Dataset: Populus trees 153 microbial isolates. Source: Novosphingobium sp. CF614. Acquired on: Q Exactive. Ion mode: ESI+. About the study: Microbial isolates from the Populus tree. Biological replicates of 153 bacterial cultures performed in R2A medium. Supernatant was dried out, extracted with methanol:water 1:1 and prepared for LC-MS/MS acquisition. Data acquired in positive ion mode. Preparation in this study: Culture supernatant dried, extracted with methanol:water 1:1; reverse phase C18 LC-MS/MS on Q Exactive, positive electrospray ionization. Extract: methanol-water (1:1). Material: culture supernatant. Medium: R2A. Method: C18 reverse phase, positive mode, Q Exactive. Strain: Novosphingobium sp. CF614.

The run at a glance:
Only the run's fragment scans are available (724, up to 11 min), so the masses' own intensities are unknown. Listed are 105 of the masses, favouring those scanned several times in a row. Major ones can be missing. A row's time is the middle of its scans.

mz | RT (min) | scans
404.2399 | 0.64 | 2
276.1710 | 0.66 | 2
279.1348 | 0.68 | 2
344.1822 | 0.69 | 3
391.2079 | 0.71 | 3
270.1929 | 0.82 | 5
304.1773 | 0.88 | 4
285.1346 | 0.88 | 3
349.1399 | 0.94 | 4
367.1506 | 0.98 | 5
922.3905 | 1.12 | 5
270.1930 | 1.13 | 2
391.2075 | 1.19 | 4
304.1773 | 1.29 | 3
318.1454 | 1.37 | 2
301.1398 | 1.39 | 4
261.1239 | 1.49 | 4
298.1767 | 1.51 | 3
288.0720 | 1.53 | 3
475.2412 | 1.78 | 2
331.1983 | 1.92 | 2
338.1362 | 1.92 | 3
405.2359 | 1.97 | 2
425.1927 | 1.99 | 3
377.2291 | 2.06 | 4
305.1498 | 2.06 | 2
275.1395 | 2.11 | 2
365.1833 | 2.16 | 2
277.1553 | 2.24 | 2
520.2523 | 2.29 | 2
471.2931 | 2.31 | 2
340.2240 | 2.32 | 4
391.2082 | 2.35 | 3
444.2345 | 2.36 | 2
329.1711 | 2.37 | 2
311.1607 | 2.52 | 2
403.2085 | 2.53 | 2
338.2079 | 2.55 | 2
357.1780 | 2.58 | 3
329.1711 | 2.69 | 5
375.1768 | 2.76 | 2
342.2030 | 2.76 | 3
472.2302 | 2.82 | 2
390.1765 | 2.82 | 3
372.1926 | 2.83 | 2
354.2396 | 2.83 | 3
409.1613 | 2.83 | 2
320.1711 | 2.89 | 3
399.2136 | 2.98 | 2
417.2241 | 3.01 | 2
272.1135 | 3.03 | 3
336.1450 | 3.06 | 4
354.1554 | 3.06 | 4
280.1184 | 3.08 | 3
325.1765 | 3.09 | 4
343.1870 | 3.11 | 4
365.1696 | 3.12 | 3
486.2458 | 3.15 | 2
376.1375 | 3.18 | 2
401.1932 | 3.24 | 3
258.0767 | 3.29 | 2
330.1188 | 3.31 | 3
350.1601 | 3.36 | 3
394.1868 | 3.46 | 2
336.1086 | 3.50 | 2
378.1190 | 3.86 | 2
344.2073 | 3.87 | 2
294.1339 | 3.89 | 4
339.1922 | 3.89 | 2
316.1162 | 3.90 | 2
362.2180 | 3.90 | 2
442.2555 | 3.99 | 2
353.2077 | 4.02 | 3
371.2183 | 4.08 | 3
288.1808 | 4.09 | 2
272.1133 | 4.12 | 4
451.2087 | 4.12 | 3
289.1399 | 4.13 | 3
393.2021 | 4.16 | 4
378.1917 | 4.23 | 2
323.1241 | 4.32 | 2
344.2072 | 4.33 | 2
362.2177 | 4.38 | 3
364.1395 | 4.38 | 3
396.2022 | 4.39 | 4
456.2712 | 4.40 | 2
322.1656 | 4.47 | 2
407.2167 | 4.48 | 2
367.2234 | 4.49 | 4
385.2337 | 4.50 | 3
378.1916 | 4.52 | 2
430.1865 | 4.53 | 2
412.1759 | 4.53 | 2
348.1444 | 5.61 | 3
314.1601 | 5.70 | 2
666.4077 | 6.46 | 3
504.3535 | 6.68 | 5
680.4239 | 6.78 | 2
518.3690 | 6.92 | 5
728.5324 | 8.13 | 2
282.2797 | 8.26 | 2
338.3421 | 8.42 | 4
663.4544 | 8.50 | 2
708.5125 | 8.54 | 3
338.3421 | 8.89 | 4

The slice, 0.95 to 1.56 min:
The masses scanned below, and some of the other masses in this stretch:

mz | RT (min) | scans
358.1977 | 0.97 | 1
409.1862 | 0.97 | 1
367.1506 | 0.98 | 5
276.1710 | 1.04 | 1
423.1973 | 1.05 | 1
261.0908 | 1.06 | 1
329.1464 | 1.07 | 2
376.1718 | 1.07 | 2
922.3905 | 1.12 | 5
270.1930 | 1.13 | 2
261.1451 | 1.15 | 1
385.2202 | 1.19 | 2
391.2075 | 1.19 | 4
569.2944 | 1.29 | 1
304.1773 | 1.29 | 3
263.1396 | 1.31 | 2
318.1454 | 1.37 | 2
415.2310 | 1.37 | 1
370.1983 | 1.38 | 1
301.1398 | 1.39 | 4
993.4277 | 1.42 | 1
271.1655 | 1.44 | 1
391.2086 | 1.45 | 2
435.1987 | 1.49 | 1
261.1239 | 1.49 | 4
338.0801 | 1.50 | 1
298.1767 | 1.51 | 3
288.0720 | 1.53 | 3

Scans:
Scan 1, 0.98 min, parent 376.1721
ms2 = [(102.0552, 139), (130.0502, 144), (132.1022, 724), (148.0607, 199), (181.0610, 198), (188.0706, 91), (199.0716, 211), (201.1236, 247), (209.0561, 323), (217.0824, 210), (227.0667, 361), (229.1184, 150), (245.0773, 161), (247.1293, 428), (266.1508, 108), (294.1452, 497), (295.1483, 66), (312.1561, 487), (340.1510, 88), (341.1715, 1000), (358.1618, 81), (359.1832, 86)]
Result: C15H26N3O8+; most likely C15H25N3O8 as [M+H]+. No structure assigned. Class: Polypeptides.
Peaks:
  102.0552: C4H8NO2+
  130.0502: C5H8NO3+
  132.1022: C6H14NO2+
  148.0607: C5H10NO4+
  181.0610: C8H9N2O3+
  188.0706: C11H10NO2+
  199.0716: C8H11N2O4+
  201.1236: C9H17N2O3+
  217.0824: C8H13N2O5+
  227.0667: C9H11N2O5+
  229.1184: C10H17N2O4+
  245.0773: C9H13N2O6+
  247.1293: C10H19N2O5+
  266.1508: C13H20N3O3+
  294.1452: C14H20N3O4+
  312.1561: C14H22N3O5+ loss of CH2O2 + H2O
  340.1510: C15H22N3O6+ loss of 2 H2O
  358.1618: C15H24N3O7+ loss of H2O

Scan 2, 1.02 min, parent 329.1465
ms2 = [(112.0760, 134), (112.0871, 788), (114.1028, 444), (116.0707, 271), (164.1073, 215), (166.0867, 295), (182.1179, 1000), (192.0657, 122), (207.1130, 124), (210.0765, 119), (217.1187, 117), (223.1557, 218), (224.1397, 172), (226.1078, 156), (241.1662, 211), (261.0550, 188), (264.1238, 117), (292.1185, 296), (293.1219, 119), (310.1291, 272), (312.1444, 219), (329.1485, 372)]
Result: Ion formula probably C16H22N2NaO4+. This ion alone may not settle the call.
Peaks:
  112.0760: C6H10NO+
  116.0707: C5H10NO2+
  164.1073: C10H14NO+
  166.0867: C9H12NO2+
  182.1179: C10H16NO2+
  192.0657: C10H10NO3+
  207.1130: C11H15N2O2+
  210.0765: C10H12NO4+
  217.1187: C9H17N2O4+
  226.1078: C11H16NO4+
  264.1238: C14H18NO4+ loss of C2H4NNa
  312.1444: C16H21N2NaO3+•
  329.1485: C16H22N2NaO4+ (precursor)

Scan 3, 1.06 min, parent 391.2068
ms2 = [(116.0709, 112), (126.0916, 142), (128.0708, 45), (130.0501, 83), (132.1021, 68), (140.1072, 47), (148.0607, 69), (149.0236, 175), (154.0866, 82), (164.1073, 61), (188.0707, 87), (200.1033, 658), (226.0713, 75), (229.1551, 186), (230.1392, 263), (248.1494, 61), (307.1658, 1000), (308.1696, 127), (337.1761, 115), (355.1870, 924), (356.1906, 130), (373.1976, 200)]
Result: Ion formula probably C17H31N2O8+.
Peaks:
  116.0709: C5H10NO2+
  126.0916: C7H12NO+
  128.0708: C6H10NO2+
  130.0501: C5H8NO3+
  132.1021: C6H14NO2+
  140.1072: C8H14NO+
  148.0607: C5H10NO4+
  149.0236: C8H5O3+
  154.0866: C8H12NO2+
  164.1073: C10H14NO+
  188.0707: C11H10NO2+
  229.1551: C11H21N2O3+
  230.1392: C11H20NO4+
  248.1494: C11H22NO5+
  307.1658: C16H23N2O4+
  337.1761: C17H25N2O5+ loss of 3 H2O
  355.1870: C17H27N2O6+ loss of 2 H2O
  373.1976: C17H29N2O7+ loss of H2O

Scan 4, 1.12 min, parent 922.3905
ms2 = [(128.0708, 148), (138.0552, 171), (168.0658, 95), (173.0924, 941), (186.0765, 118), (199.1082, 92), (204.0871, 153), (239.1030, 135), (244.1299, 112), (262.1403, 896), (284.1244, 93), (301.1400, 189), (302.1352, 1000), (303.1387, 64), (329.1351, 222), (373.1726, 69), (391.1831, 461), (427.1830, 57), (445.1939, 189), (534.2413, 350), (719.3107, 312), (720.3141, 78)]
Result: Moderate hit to (NAG)(anNAM)-AemA, CC(=O)NC1C(OC2C3COC(O3)C(NC(C)=O)C2OC(C)C(=O)NC(C)C(=O)NC(CCC(=O)NC(CCCC(N)C(=O)O)C(=O)NC(C)C(=O)O)C(=O)O)OC(CO)C(O)C1O; C37H59N7O20 as [M+H]+. The formula is firmer than the structure. Class: Carboxylic acids and derivatives.
Peaks:
  128.0708: C6H10NO2+
  138.0552: C7H8NO2+
  168.0658: C8H10NO3+
  173.0924: C7H13N2O3+
  186.0765: C8H12NO4+
  199.1082: C9H15N2O3+
  204.0871: C8H14NO5+
  239.1030: C11H15N2O4+
  284.1244: C12H18N3O5+
  373.1726: C15H25N4O7+
  391.1831: C15H27N4O8+

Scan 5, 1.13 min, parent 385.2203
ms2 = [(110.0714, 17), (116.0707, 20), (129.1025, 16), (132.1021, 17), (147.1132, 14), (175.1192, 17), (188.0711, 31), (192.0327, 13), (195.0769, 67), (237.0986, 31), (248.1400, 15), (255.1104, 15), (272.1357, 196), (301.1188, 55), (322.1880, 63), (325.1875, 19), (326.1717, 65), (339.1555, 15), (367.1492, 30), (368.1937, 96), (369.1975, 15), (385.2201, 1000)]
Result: Losses from the precursor: NH3 to 368.1937. Small ions: 147.1132 C6H15N2O2+, 132.1021 C6H14NO2+, 129.1025 C6H13N2O+, 116.0707 C5H10NO2+, 110.0714 C5H8N3+.

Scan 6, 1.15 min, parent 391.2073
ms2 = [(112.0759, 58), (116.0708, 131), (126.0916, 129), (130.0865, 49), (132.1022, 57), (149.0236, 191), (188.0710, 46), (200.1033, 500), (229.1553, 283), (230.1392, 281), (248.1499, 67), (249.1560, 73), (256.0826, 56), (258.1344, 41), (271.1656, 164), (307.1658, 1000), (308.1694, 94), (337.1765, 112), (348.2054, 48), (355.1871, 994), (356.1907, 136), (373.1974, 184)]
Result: Ion formula probably C17H31N2O8+.
Peaks:
  112.0759: C6H10NO+
  116.0708: C5H10NO2+
  126.0916: C7H12NO+
  130.0865: C6H12NO2+
  132.1022: C6H14NO2+
  149.0236: C8H5O3+
  188.0710: C11H10NO2+
  229.1553: C11H21N2O3+
  230.1392: C11H20NO4+
  248.1499: C11H22NO5+
  258.1344: C12H20NO5+
  271.1656: C13H23N2O4+
  307.1658: C16H23N2O4+
  337.1765: C17H25N2O5+ loss of 3 H2O
  355.1871: C17H27N2O6+ loss of 2 H2O
  373.1974: C17H29N2O7+ loss of H2O

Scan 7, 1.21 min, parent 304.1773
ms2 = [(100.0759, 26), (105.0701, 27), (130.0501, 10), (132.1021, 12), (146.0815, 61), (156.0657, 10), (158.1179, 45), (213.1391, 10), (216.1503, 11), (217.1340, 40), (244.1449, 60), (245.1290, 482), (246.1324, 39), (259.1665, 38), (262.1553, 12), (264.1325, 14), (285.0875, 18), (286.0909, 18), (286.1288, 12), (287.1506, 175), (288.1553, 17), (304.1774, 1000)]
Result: Tentatively N=C(N)NCCCC1NC(=O)C(Cc2ccccc2)NC1=O or a related isomer (C15H21N5O2, [M+H]+). Class: Carboxylic acids and derivatives.
Peaks:
  100.0759: C5H10NO+
  105.0701: C8H9+
  158.1179: C8H16NO2+
  217.1340: C13H17N2O+ loss of C2H5N3O
  244.1449: C14H18N3O+ loss of CH4N2O
  245.1290: C14H17N2O2+ loss of CH5N3
  287.1506: C15H19N4O2+ loss of NH3
  304.1774: C15H22N5O2+ (precursor)

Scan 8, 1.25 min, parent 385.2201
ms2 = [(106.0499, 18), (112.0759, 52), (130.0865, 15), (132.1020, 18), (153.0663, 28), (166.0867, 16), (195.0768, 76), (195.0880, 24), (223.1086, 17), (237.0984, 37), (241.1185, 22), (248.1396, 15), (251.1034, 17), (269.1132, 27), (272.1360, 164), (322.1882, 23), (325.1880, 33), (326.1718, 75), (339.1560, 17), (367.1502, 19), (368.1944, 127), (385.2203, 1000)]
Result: Losses from the precursor: NH3 to 368.1944. Small ions: 166.0867 C9H12NO2+, 153.0663 C7H9N2O2+, 132.1020 C6H14NO2+, 130.0865 C6H12NO2+, 112.0759 C6H10NO+, 106.0499 C3H8NO3+.

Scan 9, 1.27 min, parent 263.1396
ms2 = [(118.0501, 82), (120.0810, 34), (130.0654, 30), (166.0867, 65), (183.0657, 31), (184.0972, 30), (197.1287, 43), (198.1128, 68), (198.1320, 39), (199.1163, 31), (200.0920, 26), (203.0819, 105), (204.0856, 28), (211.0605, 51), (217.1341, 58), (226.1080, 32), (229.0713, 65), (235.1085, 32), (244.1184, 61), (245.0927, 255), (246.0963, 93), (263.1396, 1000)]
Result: The ion is C14H19N2O3+. A better scan would help confirm this.

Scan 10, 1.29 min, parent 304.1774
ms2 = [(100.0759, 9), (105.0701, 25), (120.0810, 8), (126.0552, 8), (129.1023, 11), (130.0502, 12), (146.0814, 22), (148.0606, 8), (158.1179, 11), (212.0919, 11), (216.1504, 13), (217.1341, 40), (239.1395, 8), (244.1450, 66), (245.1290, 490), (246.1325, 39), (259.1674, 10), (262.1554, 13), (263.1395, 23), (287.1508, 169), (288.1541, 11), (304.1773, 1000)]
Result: Tentatively N=C(N)NCCCC1NC(=O)C(Cc2ccccc2)NC1=O or a related isomer (C15H21N5O2, [M+H]+). Class: Carboxylic acids and derivatives.
Peaks:
  105.0701: C8H9+
  217.1341: C13H17N2O+ loss of C2H5N3O
  244.1450: C14H18N3O+ loss of CH4N2O
  245.1290: C14H17N2O2+ loss of CH5N3
  287.1508: C15H19N4O2+ loss of NH3
  304.1773: C15H22N5O2+ (precursor)

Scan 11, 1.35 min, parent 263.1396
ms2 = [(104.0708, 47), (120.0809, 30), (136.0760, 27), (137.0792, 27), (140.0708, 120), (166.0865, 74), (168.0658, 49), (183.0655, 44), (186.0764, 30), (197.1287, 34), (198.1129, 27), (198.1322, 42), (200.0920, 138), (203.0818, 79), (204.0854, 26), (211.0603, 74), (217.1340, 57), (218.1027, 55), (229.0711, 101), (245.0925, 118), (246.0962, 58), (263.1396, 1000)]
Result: The ion is C14H19N2O3+. A better scan would help confirm this.

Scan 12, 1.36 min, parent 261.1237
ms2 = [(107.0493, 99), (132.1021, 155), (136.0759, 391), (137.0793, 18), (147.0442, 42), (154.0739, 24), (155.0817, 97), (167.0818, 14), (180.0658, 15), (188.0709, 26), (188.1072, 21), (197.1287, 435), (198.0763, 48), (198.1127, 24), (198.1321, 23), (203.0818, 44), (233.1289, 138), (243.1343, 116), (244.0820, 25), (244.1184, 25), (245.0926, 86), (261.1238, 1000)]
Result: The ion is C14H17N2O3+. Class: Carboxylic acids and derivatives.
Peaks:
  107.0493: C7H7O+
  136.0759: C8H10NO+
  147.0442: C9H7O2+
  155.0817: C7H11N2O2+
  188.0709: C11H10NO2+ loss of C3H7NO
  188.1072: C12H14NO+ loss of C2H3NO2
  203.0818: C11H11N2O2+ loss of C3H6O
  233.1289: C13H17N2O2+ loss of CO
  245.0926: C13H13N2O3+ loss of CH4
  261.1238: C14H17N2O3+ (precursor)

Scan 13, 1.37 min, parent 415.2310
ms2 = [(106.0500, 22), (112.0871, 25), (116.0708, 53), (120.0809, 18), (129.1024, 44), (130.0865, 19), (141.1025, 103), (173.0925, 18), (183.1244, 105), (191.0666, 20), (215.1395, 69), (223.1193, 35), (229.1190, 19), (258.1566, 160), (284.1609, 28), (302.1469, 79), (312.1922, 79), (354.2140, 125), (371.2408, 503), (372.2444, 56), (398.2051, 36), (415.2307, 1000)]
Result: Formula candidates: C17H31N6O6+ 0.27. Losses from the precursor: CO2 to 371.2408. Small ions: 141.1025 C7H13N2O+, 129.1024 C6H13N2O+, 116.0708 C5H10NO2+, 112.0871 C5H10N3+.

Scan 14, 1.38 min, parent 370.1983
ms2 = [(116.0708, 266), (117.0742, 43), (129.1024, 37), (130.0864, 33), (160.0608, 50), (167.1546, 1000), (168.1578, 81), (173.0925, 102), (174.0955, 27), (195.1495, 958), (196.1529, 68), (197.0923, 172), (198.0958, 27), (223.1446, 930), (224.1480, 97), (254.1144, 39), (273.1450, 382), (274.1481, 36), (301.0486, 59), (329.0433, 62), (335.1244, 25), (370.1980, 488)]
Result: C17H28N3O6+; most likely C17H27N3O6 as [M+H]+. No structure assigned.
Peaks:
  116.0708: C5H10NO2+
  160.0608: C6H10NO4+
  167.1546: C10H19N2+
  173.0925: C7H13N2O3+
  195.1495: C11H19N2O+
  197.0923: C9H13N2O3+
  223.1446: C12H19N2O2+
  273.1450: C12H21N2O5+ loss of C5H7NO
  370.1980: C17H28N3O6+ (precursor)

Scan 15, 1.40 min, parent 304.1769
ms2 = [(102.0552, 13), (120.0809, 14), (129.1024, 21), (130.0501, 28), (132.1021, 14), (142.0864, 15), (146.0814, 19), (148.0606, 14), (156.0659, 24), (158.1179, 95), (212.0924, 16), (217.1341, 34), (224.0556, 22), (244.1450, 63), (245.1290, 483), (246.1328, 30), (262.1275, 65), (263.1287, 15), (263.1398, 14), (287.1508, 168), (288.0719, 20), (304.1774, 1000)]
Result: C15H22N5O2+; most likely C15H21N5O2 as [M+H]+. No structure assigned. Class: Carboxylic acids and derivatives.
Ranked candidates for C15H21N5O2 [M+H]+:
  43% N=C(N)NCCCC1NC(=O)C(Cc2ccccc2)NC1=O
  57% not listed
Peaks:
  129.1024: C6H13N2O+
  158.1179: C8H16NO2+
  217.1341: C13H17N2O+ loss of C2H5N3O
  244.1450: C14H18N3O+ loss of CH4N2O
  245.1290: C14H17N2O2+ loss of CH5N3
  287.1508: C15H19N4O2+ loss of NH3
  304.1774: C15H22N5O2+ (precursor)

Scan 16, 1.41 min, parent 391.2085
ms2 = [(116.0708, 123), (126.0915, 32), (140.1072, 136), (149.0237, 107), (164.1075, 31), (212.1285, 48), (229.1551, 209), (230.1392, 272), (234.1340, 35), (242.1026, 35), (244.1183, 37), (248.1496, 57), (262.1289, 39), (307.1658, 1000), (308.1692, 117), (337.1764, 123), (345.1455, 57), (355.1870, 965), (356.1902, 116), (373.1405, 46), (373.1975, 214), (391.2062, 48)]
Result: Ion formula probably C17H31N2O8+.
Peaks:
  116.0708: C5H10NO2+
  140.1072: C8H14NO+
  149.0237: C8H5O3+
  212.1285: C11H18NO3+
  229.1551: C11H21N2O3+
  230.1392: C11H20NO4+
  248.1496: C11H22NO5+
  307.1658: C16H23N2O4+
  337.1764: C17H25N2O5+ loss of 3 H2O
  355.1870: C17H27N2O6+ loss of 2 H2O
  373.1975: C17H29N2O7+ loss of H2O
  391.2062: C17H31N2O8+ (precursor)

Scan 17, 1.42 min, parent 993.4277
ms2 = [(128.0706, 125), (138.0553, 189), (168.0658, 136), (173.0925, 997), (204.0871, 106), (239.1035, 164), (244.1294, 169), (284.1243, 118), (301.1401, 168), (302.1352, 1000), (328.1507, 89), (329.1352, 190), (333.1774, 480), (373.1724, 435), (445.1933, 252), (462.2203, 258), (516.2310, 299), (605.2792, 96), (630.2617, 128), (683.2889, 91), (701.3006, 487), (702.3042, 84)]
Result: Tentatively CC(=O)NC1C(OC2C3COC(O3)C(NC(C)=O)C2OC(C)C(=O)NC(C)C(=O)NC(CCC(=O)NC(CCCC(N)C(=O)O)C(=O)NC(C)C(=O)NC(C)C(=O)O)C(=O)O)OC(CO)C(O)C1O or a related isomer (C40H64N8O21, [M+H]+). Class: Carboxylic acids and derivatives.
Ranked candidates for C40H64N8O21 [M+H]+:
  18% CC(=O)NC1C(OC2C3COC(O3)C(NC(C)=O)C2OC(C)C(=O)NC(C)C(=O)NC(CCC(=O)NC(CCCC(N)C(=O)O)C(=O)NC(C)C(=O)NC(C)C(=O)O)C(=O)O)OC(CO)C(O)C1O
  82% not listed
Peaks:
  128.0706: C6H10NO2+
  138.0553: C7H8NO2+
  168.0658: C8H10NO3+
  173.0925: C7H13N2O3+
  204.0871: C8H14NO5+
  244.1294: C10H18N3O4+
  284.1243: C12H18N3O5+

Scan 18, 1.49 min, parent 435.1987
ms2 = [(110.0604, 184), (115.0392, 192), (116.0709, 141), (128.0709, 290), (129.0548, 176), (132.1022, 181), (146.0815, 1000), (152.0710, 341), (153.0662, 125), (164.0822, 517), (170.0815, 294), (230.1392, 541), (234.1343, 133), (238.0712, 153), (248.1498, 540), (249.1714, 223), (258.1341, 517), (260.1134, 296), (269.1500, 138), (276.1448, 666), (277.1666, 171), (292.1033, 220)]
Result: Formula candidates: C19H27N6O6+ 0.42. Small ions: 170.0815 C8H12NO3+, 153.0662 C7H9N2O2+, 152.0710 C8H10NO2+, 146.0815 C6H12NO3+, 132.1022 C6H14NO2+, 129.0548 C6H9O3+, 128.0709 C6H10NO2+, 116.0709 C5H10NO2+, 115.0392 C5H7O3+, 110.0604 C6H8NO+.

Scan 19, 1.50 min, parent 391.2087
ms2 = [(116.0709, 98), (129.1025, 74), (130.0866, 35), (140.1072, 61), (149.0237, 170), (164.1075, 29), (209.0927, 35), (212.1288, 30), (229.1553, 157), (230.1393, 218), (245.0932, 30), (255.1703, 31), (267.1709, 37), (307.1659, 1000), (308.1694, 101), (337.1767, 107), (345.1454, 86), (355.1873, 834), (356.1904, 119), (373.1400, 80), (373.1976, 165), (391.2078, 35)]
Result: Ion formula probably C17H31N2O8+.
Peaks:
  116.0709: C5H10NO2+
  129.1025: C6H13N2O+
  140.1072: C8H14NO+
  149.0237: C8H5O3+
  229.1553: C11H21N2O3+
  230.1393: C11H20NO4+
  307.1659: C16H23N2O4+
  337.1767: C17H25N2O5+ loss of 3 H2O
  355.1873: C17H27N2O6+ loss of 2 H2O
  373.1976: C17H29N2O7+ loss of H2O
  391.2078: C17H31N2O8+ (precursor)

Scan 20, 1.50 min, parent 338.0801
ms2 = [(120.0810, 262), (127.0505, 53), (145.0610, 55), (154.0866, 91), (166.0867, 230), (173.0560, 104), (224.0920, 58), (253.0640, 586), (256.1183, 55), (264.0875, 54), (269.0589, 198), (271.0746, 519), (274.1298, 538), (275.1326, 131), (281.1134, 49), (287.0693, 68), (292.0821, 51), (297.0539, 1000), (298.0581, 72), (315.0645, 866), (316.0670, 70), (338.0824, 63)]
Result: Small ions: 173.0560 C6H9N2O4+, 166.0867 C9H12NO2+, 154.0866 C8H12NO2+, 145.0610 C5H9N2O3+, 127.0505 C5H7N2O2+, 120.0810 C8H10N+.

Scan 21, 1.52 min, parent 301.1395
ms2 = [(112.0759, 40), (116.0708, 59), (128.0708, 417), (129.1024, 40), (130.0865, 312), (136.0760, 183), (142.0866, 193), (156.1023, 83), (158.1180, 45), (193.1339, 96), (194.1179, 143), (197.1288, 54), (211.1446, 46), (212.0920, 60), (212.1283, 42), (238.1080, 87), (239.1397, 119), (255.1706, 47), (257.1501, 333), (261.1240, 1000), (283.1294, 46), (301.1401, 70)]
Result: C13H21N2O6+; most likely C13H20N2O6 as [M+H]+. No structure assigned. Class: Carboxylic acids and derivatives.
Peaks:
  112.0759: C6H10NO+
  116.0708: C5H10NO2+
  128.0708: C6H10NO2+
  130.0865: C6H12NO2+
  136.0760: C8H10NO+
  142.0866: C7H12NO2+
  156.1023: C8H14NO2+
  158.1180: C8H16NO2+
  193.1339: C11H17N2O+
  194.1179: C11H16NO2+
  197.1288: C10H17N2O2+
  211.1446: C11H19N2O2+ loss of C2H2O4
  212.0920: C10H14NO4+ loss of C3H7NO2
  212.1283: C11H18NO3+ loss of C2H3NO3
  238.1080: C12H16NO4+ loss of CH5NO2
  239.1397: C12H19N2O3+ loss of CH2O3
  257.1501: C12H21N2O4+ loss of CO2
  283.1294: C13H19N2O5+ loss of H2O
  301.1401: C13H21N2O6+ (precursor)

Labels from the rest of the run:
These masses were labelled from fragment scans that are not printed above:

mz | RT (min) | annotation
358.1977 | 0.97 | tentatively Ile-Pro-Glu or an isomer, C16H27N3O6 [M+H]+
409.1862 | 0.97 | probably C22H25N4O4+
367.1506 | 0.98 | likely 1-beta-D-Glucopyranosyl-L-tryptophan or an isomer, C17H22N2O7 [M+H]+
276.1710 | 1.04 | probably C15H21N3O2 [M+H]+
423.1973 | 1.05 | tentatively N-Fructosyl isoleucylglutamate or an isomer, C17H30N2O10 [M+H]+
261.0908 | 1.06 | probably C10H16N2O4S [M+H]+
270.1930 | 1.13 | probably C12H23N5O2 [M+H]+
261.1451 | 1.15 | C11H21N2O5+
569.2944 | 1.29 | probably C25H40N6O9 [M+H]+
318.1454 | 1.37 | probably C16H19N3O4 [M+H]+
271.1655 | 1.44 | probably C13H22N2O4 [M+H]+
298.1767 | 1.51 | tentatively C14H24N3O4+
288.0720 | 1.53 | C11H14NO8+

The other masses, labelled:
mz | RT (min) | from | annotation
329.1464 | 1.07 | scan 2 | tentatively C16H22N2NaO4+
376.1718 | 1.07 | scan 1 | probably C15H25N3O8 [M+H]+
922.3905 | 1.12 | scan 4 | tentatively (NAG)(anNAM)-AemA or an isomer, C37H59N7O20 [M+H]+
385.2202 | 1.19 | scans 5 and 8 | unknown
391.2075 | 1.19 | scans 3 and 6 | tentatively C17H31N2O8+
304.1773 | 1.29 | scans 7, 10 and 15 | tentatively N=C(N)NCCCC1NC(=O)C(Cc2ccccc2)NC1=O or an isomer, C15H21N5O2 [M+H]+
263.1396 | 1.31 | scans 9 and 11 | probably C14H19N2O3+
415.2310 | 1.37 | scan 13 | unknown
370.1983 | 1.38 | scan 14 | probably C17H27N3O6 [M+H]+
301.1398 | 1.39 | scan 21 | probably C13H20N2O6 [M+H]+
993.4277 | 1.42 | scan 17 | tentatively CC(=O)NC1C(OC2C3COC(O3)C(NC(C)=O)C2OC(C)C(=O)NC(C)C(=O)NC(CCC(=O)NC(CCCC(N)C(=O)O)C(=O)NC(C)C(=O)NC(C)C(=O)O)C(=O)O)OC(CO)C(O)C1O or an isomer, C40H64N8O21 [M+H]+
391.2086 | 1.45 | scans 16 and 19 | tentatively C17H31N2O8+
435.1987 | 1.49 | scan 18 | unknown
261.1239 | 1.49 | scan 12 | C14H17N2O3+
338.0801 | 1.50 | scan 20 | unknown